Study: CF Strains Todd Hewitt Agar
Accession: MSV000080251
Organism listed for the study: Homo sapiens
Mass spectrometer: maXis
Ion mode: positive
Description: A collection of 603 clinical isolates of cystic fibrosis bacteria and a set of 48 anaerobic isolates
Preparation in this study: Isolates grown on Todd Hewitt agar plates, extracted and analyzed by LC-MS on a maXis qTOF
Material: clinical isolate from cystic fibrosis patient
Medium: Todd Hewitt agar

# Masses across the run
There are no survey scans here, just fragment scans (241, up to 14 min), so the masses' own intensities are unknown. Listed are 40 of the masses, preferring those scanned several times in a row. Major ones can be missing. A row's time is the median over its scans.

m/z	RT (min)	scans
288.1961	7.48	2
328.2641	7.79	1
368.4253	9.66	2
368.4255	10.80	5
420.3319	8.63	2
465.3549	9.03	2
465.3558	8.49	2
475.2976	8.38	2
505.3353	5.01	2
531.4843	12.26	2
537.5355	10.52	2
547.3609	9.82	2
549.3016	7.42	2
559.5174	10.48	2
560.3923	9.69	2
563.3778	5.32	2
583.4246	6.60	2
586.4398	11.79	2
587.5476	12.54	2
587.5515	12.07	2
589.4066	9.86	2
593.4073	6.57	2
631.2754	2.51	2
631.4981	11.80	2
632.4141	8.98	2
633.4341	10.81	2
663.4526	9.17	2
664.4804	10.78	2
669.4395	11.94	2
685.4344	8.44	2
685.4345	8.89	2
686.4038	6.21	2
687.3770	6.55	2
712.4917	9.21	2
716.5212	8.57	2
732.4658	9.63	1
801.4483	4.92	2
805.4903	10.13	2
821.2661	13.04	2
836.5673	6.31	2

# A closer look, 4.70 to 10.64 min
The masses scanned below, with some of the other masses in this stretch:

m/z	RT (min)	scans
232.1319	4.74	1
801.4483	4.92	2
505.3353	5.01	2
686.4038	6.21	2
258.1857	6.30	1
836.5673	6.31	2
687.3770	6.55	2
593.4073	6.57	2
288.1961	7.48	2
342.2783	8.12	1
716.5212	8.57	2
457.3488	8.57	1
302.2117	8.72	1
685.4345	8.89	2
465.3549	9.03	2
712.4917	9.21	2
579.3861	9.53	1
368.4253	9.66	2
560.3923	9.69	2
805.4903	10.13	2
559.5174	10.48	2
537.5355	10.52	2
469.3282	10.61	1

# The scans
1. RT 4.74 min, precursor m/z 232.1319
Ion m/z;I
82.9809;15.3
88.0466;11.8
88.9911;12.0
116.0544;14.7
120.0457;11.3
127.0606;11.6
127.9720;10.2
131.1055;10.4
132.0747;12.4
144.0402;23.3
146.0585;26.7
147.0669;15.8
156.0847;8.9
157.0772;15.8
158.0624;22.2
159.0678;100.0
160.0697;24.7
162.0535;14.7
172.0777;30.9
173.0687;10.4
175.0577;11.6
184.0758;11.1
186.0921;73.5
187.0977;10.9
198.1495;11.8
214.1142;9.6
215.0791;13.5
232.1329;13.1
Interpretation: Best ion formula, uncertain: C14H18NO2+.

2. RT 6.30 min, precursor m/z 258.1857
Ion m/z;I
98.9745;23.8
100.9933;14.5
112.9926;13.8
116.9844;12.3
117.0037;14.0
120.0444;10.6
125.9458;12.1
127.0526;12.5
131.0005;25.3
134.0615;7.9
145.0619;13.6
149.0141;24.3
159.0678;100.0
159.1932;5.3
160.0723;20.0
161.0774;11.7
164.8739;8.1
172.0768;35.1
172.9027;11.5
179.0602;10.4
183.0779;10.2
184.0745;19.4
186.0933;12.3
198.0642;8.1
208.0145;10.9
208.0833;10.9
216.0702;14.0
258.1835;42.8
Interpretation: C17H24NO+; most likely C17H23NO as [M+H]+. No structure assigned. Much of the strong signal is not assigned to this ion.

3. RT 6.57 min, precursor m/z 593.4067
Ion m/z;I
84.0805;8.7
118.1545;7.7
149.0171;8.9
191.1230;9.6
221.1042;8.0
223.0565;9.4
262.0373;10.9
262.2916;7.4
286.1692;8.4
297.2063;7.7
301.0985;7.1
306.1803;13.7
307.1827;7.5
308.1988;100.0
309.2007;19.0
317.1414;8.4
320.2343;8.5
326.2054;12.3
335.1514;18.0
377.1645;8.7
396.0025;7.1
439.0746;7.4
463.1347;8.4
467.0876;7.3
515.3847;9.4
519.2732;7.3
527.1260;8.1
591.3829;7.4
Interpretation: Best ion formula, uncertain: C38H54N2NaO2+. Another ion of the same compound would help confirm this.
Peak formulas, by exact mass: 335.1514 = C22H20N2Na+ | 326.2054 = C19H29NNaO2+ | 306.1803 = C19H25NNaO+ | 221.1042 = C13H14N2Na+ | 84.0805 = C5H10N+

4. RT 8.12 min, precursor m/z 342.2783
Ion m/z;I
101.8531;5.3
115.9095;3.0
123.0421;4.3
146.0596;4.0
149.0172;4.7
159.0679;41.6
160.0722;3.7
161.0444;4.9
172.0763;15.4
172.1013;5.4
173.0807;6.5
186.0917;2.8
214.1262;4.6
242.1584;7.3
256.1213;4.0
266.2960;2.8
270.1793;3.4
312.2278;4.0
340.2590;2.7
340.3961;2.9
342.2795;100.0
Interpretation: Best ion formula, uncertain: C23H36NO+.
Possible structures for C23H35NO [M+H]+ (probability): 2-tetradecyl-1H-quinolin-4-one, CCCCCCCCCCCCCCc1cc(=O)c2ccccc2[nH]1 (in silico), p=0.14 | not listed, p=0.86
Peak formulas, by exact mass: 342.2795 = C23H36NO+ (precursor) | 186.0917 = C12H12NO+ | 172.0763 = C11H10NO+ | 146.0596 = C9H8NO+

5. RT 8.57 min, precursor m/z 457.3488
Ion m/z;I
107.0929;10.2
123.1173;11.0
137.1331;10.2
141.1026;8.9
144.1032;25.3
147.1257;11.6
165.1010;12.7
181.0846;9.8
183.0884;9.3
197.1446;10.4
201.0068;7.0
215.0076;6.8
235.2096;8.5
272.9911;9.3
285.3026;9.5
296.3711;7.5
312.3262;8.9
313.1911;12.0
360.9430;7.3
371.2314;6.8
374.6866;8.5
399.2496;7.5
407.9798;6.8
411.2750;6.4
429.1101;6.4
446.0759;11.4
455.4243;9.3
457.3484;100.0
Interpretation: Small ions: 141.1026 C7H13N2O+, 137.1331 C10H17+, 123.1173 C9H15+.

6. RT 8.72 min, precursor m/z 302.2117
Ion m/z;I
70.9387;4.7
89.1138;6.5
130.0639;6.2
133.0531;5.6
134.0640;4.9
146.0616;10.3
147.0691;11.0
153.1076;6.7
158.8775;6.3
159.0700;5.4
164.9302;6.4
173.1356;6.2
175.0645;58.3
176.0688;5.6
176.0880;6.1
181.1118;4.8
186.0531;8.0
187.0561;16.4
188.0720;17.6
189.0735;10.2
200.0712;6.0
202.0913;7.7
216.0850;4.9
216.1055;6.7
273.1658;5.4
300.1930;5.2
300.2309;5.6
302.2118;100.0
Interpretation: C19H28NO2+; most likely C19H27NO2 as [M+H]+. No structure assigned.

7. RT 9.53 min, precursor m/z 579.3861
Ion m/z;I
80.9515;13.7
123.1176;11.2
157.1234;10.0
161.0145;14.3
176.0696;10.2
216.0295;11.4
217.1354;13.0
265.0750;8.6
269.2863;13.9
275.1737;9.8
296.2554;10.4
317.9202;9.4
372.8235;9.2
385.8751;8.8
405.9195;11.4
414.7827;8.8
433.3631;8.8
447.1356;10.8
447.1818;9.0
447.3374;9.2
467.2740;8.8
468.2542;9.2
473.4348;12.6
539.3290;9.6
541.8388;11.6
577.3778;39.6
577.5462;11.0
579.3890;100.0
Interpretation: Small ions: 123.1176 C9H15+.

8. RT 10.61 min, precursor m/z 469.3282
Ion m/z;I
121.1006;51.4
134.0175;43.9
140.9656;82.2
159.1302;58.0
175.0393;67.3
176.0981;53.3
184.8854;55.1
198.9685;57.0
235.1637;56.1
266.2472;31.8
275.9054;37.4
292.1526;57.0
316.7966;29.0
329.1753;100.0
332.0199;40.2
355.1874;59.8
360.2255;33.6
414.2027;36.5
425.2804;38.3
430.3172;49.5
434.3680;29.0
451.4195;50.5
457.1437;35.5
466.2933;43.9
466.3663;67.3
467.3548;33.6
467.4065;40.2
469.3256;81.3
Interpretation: Precursor loses C8H13NO5 to 266.2472. Small ions: 121.1006 C9H13+.

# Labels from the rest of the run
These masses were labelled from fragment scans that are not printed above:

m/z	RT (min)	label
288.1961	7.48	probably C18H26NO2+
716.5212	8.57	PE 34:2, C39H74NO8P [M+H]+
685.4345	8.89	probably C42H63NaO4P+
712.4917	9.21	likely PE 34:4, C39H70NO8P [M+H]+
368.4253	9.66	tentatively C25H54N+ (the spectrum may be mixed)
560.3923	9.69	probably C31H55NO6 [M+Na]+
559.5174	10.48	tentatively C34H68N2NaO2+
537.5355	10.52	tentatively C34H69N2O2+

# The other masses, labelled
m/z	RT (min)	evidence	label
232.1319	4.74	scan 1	tentatively C14H18NO2+
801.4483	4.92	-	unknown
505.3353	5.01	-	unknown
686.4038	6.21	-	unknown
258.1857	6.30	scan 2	probably C17H23NO [M+H]+ (the spectrum may be mixed)
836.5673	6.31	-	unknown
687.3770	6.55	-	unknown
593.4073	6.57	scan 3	tentatively C38H54N2NaO2+
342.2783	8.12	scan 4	tentatively C23H36NO+
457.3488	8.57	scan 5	unknown
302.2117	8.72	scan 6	probably C19H27NO2 [M+H]+
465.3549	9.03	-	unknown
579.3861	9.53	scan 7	unknown
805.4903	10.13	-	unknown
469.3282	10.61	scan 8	unknown